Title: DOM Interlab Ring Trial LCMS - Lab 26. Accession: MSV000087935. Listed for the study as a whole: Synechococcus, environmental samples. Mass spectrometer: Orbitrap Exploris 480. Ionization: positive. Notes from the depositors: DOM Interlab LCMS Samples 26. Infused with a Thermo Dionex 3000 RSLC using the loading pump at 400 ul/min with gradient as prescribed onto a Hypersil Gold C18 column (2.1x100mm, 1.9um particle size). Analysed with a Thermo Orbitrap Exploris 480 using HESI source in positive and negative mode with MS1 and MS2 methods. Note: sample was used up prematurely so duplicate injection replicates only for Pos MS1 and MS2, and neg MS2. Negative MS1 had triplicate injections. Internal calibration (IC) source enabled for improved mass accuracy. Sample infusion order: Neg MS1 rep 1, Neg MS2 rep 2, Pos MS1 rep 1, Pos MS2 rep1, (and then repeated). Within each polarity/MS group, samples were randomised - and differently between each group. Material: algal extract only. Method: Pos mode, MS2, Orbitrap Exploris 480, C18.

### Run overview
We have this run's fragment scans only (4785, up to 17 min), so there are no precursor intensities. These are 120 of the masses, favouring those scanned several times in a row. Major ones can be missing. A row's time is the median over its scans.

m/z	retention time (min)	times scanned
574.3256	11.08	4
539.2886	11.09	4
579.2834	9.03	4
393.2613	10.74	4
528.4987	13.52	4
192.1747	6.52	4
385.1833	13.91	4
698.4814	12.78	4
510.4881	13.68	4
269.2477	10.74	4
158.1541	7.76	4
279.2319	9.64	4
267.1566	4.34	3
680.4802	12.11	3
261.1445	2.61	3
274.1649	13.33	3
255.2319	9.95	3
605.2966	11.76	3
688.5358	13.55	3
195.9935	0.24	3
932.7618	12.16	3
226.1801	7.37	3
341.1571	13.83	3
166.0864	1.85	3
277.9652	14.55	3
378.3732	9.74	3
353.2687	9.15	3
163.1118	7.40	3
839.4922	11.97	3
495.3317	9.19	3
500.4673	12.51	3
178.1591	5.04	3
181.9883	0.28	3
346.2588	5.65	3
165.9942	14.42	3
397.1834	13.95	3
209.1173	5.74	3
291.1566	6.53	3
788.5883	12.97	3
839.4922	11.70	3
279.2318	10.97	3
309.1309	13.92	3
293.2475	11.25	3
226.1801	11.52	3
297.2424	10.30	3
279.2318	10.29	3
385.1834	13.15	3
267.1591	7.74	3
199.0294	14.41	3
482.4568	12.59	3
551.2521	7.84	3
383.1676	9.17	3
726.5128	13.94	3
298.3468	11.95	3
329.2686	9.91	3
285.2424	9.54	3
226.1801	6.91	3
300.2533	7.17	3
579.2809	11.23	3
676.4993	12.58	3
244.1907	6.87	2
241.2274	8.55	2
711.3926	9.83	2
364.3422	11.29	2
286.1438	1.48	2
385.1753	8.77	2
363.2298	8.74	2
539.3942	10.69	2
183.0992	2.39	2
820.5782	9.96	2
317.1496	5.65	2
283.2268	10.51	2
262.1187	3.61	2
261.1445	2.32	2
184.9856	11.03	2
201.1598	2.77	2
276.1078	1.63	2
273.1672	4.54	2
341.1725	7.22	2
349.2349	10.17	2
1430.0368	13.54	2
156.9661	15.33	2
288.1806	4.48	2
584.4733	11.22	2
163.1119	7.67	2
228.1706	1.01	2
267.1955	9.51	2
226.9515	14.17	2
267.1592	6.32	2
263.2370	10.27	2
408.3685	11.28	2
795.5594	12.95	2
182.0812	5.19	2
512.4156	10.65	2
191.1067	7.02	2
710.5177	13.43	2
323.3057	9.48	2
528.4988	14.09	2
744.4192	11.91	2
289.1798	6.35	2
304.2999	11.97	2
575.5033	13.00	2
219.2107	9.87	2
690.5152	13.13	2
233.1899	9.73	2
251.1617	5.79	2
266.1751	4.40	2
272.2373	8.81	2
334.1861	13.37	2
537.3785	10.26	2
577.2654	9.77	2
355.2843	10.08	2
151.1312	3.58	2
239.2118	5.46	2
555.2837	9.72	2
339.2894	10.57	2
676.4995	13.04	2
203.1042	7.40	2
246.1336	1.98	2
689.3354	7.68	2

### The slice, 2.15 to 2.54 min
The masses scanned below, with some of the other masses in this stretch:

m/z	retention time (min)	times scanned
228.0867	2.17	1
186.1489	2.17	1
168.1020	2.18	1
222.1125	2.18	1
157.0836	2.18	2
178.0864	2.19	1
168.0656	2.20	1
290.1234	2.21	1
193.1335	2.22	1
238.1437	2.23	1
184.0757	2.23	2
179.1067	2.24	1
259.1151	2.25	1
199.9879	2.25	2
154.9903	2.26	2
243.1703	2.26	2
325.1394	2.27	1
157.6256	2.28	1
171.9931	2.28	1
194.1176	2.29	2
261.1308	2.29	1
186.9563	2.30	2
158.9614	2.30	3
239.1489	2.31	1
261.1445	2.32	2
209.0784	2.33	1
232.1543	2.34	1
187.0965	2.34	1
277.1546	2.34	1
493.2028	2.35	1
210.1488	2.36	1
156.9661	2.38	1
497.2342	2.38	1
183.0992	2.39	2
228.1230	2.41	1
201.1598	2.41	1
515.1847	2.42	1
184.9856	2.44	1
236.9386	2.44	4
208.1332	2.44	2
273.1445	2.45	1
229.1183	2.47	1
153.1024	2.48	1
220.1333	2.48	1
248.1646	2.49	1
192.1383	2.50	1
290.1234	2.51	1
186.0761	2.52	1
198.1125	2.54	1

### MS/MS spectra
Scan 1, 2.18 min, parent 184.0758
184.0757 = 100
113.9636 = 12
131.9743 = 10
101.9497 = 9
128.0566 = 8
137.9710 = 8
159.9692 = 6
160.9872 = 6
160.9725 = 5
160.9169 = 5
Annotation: Likely inorganic or metal-containing ion. Confidence 0.80.

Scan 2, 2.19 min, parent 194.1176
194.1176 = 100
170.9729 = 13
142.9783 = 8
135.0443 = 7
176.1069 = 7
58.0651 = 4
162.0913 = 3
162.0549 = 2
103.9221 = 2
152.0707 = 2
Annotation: Likely formula C11H15NO2 ([M+H]+, ion C11H16NO2+).

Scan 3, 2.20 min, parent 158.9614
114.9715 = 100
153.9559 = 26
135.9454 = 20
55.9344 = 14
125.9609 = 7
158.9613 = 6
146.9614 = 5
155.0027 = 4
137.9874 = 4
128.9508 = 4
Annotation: Likely salt cluster ion. Confidence 0.80.

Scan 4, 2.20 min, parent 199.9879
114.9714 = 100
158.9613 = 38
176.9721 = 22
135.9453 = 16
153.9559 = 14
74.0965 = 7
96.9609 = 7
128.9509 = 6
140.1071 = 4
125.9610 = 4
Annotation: Likely inorganic or metal-containing ion. Confidence 0.80.

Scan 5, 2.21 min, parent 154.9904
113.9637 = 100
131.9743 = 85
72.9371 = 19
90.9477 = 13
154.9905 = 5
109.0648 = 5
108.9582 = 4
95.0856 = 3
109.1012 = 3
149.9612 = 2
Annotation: Likely inorganic or metal-containing ion. Confidence 0.80.

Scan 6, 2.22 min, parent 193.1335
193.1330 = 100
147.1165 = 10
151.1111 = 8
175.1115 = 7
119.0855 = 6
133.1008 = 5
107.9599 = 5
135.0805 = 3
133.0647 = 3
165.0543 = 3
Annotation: Likely formula C11H16N2O ([M+H]+, ion C11H17N2O+). Confidence 0.91.
Fragment ions: 119.0855 C9H11+ (C2H6N2O lost); 133.0647 C9H9O+ (C2H8N2 lost); 133.1008 C10H13+ (CH4N2O lost); 135.0805 C9H11O+ (C2H6N2 lost); 151.1111 C10H15O+ (CH2N2 lost); 193.1330 precursor

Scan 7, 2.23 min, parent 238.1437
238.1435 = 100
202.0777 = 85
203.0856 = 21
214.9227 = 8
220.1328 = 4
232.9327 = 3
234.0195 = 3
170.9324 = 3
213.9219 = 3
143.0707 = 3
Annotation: Ion formula C13H20NO3+; adduct and structure open. Another ion of the same compound would help confirm this. Some main peaks are unassigned, so the spectrum may be mixed.

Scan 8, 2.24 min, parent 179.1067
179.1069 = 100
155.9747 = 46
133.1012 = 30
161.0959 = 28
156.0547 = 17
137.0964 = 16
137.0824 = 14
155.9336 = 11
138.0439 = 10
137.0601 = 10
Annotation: Ion formula C11H15O2+; adduct and structure open. Confidence 1.00.
Possible structures (probability): 14% 3,3a-dimethyl-3,5,6,7-tetrahydroindene-2,4-dione, CC1C(=O)C=C2CCCC(=O)C21C as [M+H]+; 7% Loliolide, CC1(C)CC(O)CC2(C)OC(=O)C=C12 as [M+H-H2O]+; 5% 3-methyldeca-3,5,7-triene-2,9-dione, CC(=O)C=CC=CC=C(C)C(C)=O as [M+H]+; 4% Actinidiolide, CC1(C)CC=CC2(C)OC(=O)C=C12 as [M+H]+; 70% something else
Fragment ions: 133.1012 C10H13+ (CH2O2 lost); 137.0601 C8H9O2+ (C3H6 lost); 137.0964 C9H13O+ (C2H2O lost); 161.0959 C11H13O+ (H2O lost); 179.1069 precursor

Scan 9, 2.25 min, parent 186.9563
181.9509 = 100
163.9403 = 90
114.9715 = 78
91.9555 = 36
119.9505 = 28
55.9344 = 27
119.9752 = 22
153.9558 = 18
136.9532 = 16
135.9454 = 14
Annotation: Likely inorganic or metal-containing ion. Confidence 0.80.

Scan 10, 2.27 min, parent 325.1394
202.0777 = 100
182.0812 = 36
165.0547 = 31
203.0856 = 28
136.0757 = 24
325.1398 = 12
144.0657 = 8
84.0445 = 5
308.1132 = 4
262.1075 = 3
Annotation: Likely formula C15H20N2O6 ([M+H]+, ion C15H21N2O6+). Some main peaks are unassigned, so the spectrum may be mixed.

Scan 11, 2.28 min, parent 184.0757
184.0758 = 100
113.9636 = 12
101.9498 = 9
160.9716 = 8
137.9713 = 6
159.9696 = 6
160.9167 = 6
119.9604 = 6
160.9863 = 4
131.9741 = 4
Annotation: Likely inorganic or metal-containing ion. Confidence 0.80.

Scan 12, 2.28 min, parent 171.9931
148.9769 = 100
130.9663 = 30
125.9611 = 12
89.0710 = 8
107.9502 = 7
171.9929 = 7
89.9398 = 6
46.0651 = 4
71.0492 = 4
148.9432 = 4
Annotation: Likely inorganic or metal-containing ion. Confidence 0.80.

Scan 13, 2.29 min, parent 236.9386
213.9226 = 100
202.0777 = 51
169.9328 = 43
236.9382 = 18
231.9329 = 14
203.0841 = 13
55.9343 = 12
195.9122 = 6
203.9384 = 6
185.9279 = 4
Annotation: Likely inorganic or metal-containing ion. Confidence 0.80.

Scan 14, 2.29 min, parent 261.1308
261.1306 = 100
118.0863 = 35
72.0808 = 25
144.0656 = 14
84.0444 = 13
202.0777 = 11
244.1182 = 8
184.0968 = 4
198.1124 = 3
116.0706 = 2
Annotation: Ion formula C10H22NaO6+; adduct and structure open. Another ion of the same compound would help confirm this.

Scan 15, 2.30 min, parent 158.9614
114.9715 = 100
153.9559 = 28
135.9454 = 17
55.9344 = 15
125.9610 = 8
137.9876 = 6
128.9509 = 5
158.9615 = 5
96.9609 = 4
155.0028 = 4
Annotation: Likely salt cluster ion. Confidence 0.80.

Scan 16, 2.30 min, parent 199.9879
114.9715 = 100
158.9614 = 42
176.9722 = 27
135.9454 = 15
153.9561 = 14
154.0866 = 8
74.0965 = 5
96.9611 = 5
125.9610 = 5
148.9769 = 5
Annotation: Likely inorganic or metal-containing ion. Confidence 0.80.

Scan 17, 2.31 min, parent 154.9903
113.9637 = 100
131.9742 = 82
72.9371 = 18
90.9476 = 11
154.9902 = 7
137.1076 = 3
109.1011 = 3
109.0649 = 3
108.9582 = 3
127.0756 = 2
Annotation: Likely inorganic or metal-containing ion. Confidence 0.80.

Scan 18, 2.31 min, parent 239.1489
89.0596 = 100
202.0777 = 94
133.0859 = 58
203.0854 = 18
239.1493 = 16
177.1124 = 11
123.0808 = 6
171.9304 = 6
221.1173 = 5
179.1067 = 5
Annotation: Likely formula C10H22O6 ([M+H]+, ion C10H23O6+). Confidence 0.94.
Possible structures for C10H22O6 [M+H]+ (probability): 38% pentaethylene glycol, OCCOCCOCCOCCOCCO; 62% something else
Fragment ions: 89.0596 C4H9O2+ (C6H14O4 lost); 123.0808 C8H11O+; 133.0859 C6H13O3+ (C4H10O3 lost); 177.1124 C8H17O4+ (C2H6O2 lost); 239.1493 precursor

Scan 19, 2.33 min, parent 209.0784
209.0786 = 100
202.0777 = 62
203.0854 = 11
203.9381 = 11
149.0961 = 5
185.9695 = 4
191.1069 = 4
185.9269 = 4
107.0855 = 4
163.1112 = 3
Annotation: Low-mass fragments fit 107.0855 C8H11+. No confident formula. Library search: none.

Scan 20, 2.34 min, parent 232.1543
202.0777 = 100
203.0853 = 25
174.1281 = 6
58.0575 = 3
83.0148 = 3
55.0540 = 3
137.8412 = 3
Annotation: Ion formula C11H22NO4+; adduct and structure open. Another ion of the same compound would help confirm this. Some main peaks are unassigned, so the spectrum may be mixed.

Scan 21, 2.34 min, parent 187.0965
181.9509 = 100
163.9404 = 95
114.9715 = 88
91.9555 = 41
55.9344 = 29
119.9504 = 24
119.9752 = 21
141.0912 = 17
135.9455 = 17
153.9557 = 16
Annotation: Best ion formula, uncertain: C9H15O4+. Another ion of the same compound would help confirm this. Some main peaks are unassigned, so the spectrum may be mixed.

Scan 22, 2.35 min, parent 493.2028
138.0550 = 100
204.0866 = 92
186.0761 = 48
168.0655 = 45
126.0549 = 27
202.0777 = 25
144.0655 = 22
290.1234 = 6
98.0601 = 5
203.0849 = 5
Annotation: Likely formula C20H32N2O12 ([M+H]+, ion C20H33N2O12+). Confidence 0.93.
Fragment ions: 98.0601 C5H8NO+; 126.0549 C6H8NO2+; 138.0550 C7H8NO2+; 144.0655 C6H10NO3+; 168.0655 C8H10NO3+; 186.0761 C8H12NO4+; 204.0866 C8H14NO5+; 290.1234 C12H20NO7+

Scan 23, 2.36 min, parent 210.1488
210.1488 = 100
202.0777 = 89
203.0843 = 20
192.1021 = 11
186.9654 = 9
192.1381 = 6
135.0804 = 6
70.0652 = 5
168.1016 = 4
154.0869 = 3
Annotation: Ion formula C12H20NO2+; adduct and structure open. This scan alone may not settle the call.

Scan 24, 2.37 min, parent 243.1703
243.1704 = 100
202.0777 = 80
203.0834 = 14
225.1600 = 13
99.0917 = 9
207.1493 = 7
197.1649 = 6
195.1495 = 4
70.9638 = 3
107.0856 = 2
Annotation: Precursor loses H2O to 225.1600. Low-mass fragments fit 99.0917 C5H11N2+. No confident formula. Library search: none.

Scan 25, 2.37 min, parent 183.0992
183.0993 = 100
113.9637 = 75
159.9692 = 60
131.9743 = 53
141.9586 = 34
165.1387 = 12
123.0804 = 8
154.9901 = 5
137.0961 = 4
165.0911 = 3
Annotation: Best ion formula, uncertain: C6H11N6O+. The call may need more than this one scan. Some main peaks are unassigned, so the spectrum may be mixed.

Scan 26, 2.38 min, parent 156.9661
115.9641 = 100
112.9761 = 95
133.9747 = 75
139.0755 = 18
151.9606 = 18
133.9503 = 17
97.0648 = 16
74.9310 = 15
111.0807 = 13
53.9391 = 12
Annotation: Likely inorganic or metal-containing ion. Confidence 0.80.

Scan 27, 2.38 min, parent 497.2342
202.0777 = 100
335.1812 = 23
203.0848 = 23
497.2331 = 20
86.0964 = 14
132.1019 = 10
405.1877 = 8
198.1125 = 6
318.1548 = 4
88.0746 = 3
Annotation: Precursor loses C6H10O5 to 335.1812. Low-mass fragments fit 132.1019 C6H14NO2+, 86.0964 C5H12N+. No confident formula. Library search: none.

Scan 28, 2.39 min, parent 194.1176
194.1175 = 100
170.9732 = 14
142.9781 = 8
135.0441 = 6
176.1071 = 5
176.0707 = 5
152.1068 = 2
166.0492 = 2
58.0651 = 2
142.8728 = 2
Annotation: Likely formula C11H15NO2 ([M+H]+, ion C11H16NO2+).

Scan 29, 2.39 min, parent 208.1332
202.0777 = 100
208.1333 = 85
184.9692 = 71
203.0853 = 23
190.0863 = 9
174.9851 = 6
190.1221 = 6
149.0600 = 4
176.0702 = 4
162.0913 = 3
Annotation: Best ion formula, uncertain: C12H18NO2+. The call may need more than this one scan. Some main peaks are unassigned, so the spectrum may be mixed.

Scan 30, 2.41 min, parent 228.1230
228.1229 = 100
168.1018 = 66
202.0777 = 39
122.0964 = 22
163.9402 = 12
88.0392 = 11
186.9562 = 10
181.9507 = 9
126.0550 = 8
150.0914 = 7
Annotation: Likely formula C11H17NO4 ([M+H]+, ion C11H18NO4+). Confidence 0.75.
Fragment ions: 88.0392 C3H6NO2+ (C8H12O2 lost); 122.0964 C8H12N+ (C3H6O4 lost); 126.0550 C6H8NO2+ (C5H10O2 lost); 150.0914 C9H12NO+ (C2H6O3 lost); 168.1018 C9H14NO2+ (C2H4O2 lost); 228.1229 precursor

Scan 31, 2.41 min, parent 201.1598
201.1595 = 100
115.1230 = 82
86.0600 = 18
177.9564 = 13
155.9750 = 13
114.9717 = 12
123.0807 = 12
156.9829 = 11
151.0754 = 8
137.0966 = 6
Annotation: Likely formula C10H20N2O2 ([M+H]+, ion C10H21N2O2+). Confidence 0.73.
Fragment ions: 86.0600 C4H8NO+ (C6H13NO lost); 115.1230 C6H15N2+ (C4H6O2 lost); 123.0807 C8H11O+; 137.0966 C9H13O+; 201.1595 precursor

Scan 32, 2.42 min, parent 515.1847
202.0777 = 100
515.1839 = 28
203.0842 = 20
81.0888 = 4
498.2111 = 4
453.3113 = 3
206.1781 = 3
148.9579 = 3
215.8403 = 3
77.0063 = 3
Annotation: Appears at about the same time as scan 22, and together they fit one molecule, C20H32N2O12, as [M+H]+ there and [M+Na]+ here. The ion is then C20H32N2NaO12+.

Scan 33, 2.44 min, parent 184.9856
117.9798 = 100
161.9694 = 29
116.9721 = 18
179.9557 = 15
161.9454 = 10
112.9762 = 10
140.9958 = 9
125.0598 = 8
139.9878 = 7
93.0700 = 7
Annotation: Likely inorganic or metal-containing ion. Confidence 0.80.

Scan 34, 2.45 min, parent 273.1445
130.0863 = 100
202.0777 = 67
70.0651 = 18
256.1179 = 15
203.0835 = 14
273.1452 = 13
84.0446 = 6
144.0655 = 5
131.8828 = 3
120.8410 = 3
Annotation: Likely formula C12H20N2O5 ([M+H]+, ion C12H21N2O5+). Confidence 0.97.
Possible structures for C12H20N2O5 [M+H]+ (probability): 10% COC(=O)C(N)CCC(=O)N1CCCC1C(=O)OC (in silico); 90% something else
Fragment ions: 70.0651 C4H8N+; 84.0446 C4H6NO+ (C8H15NO4 lost); 130.0863 C6H12NO2+ (C6H9NO3 lost); 144.0655 C6H10NO3+ (C6H11NO2 lost); 256.1179 C12H18NO5+ (NH3 lost); 273.1452 precursor

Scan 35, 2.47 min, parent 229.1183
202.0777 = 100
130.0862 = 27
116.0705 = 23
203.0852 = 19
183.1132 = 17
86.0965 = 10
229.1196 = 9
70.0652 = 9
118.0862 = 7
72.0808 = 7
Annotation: Ion formula C10H17N2O4+; adduct and structure open. This scan alone may not settle the call. Some main peaks are unassigned, so the spectrum may be mixed.

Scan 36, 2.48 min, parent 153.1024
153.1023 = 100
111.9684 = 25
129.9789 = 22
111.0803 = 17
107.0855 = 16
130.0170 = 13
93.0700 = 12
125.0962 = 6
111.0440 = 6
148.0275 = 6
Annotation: Best ion formula, uncertain: C8H13N2O+. The call may need more than this one scan.

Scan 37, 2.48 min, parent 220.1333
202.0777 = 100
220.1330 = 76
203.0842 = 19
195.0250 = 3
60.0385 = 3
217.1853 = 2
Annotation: Best ion formula, uncertain: C13H18NO2+. Some main peaks are unassigned, so the spectrum may be mixed.

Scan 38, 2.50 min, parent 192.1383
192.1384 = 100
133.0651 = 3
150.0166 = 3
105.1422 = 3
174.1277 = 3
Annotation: Likely formula C12H17NO ([M+H]+, ion C12H18NO+). Confidence 0.93.
Possible structures for C12H17NO [M+H]+ (probability): 23% Pentedrone, CCCC(NC)C(=O)c1ccccc1; 77% something else
Fragment ions: 133.0651 C9H9O+ (C3H9N lost); 174.1277 C12H16N+ (H2O lost); 192.1384 precursor

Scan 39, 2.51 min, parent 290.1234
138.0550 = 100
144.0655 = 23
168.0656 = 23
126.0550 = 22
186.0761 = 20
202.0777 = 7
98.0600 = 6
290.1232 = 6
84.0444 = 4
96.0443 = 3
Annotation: Ion formula C12H20NO7+; adduct and structure open. Confidence 1.00.
Fragment ions: 98.0600 C5H8NO+ (C7H12O6 lost); 126.0550 C6H8NO2+ (C6H12O5 lost); 138.0550 C7H8NO2+ (C5H12O5 lost); 144.0655 C6H10NO3+ (C6H10O4 lost); 168.0656 C8H10NO3+ (C4H10O4 lost); 186.0761 C8H12NO4+ (C4H8O3 lost); 290.1232 precursor

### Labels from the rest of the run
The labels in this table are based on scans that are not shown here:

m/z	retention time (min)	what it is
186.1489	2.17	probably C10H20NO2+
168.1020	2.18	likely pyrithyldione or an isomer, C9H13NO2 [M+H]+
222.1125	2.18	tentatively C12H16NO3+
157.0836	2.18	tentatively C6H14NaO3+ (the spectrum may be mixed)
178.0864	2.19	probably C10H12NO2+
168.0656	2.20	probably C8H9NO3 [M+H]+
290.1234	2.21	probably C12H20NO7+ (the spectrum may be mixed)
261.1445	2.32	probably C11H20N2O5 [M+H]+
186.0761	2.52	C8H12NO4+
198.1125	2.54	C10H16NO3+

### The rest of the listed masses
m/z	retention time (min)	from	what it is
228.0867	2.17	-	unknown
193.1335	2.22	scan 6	probably C11H16N2O [M+H]+
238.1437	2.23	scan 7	probably C13H20NO3+ (the spectrum may be mixed)
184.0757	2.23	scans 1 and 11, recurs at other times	probably an inorganic or metal-containing ion (perhaps background, or a peak's tail)
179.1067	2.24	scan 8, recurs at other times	C11H15O2+ (perhaps background, or a peak's tail)
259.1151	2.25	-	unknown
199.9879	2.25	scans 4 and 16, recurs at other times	probably an inorganic or metal-containing ion (perhaps background, or a peak's tail)
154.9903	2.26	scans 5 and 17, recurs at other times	probably an inorganic or metal-containing ion (perhaps background, or a peak's tail)
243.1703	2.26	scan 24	unknown
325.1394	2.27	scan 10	probably C15H20N2O6 [M+H]+ (the spectrum may be mixed)
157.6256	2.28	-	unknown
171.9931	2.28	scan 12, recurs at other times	probably an inorganic or metal-containing ion (perhaps background, or a peak's tail)
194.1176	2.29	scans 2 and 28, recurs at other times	probably C11H15NO2 [M+H]+ (perhaps background, or a peak's tail)
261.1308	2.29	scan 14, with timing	probably [M+Na]+ of the molecule that gives 239.1489 (C10H22O6)
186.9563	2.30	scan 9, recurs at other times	probably an inorganic or metal-containing ion (perhaps background, or a peak's tail)
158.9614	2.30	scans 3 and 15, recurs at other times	probably a salt cluster ion (perhaps background, or a peak's tail)
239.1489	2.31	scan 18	probably C10H22O6 [M+H]+
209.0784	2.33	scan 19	unknown
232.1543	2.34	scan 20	probably C11H22NO4+ (the spectrum may be mixed)
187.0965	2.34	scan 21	tentatively C9H15O4+ (the spectrum may be mixed)
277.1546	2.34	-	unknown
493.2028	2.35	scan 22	probably C20H32N2O12 [M+H]+
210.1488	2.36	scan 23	probably C12H20NO2+
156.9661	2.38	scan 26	probably an inorganic or metal-containing ion
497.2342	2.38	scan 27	unknown
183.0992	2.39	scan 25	tentatively C6H11N6O+ (the spectrum may be mixed)
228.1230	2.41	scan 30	probably C11H17NO4 [M+H]+
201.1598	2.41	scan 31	probably C10H20N2O2 [M+H]+
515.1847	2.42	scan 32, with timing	probably [M+Na]+ of the molecule that gives 493.2028 (C20H32N2O12)
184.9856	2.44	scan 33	probably an inorganic or metal-containing ion
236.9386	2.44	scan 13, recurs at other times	probably an inorganic or metal-containing ion (perhaps background, or a peak's tail)
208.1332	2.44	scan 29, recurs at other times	tentatively C12H18NO2+ (the spectrum may be mixed) (perhaps background, or a peak's tail)
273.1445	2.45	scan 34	probably C12H20N2O5 [M+H]+
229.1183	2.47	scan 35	probably C10H17N2O4+ (the spectrum may be mixed)
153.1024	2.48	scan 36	tentatively C8H13N2O+
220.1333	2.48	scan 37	tentatively C13H18NO2+ (the spectrum may be mixed)
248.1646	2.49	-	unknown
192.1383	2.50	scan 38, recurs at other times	probably C12H17NO [M+H]+ (perhaps background, or a peak's tail)
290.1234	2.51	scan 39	C12H20NO7+

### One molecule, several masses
- At 2.31 min, 2 masses probably come from one molecule, C10H22O6: 239.1489 [M+H]+ and 261.1308 [M+Na]+.
- At 2.35 min, 2 masses probably come from one molecule, C20H32N2O12: 493.2028 [M+H]+ and 515.1847 [M+Na]+.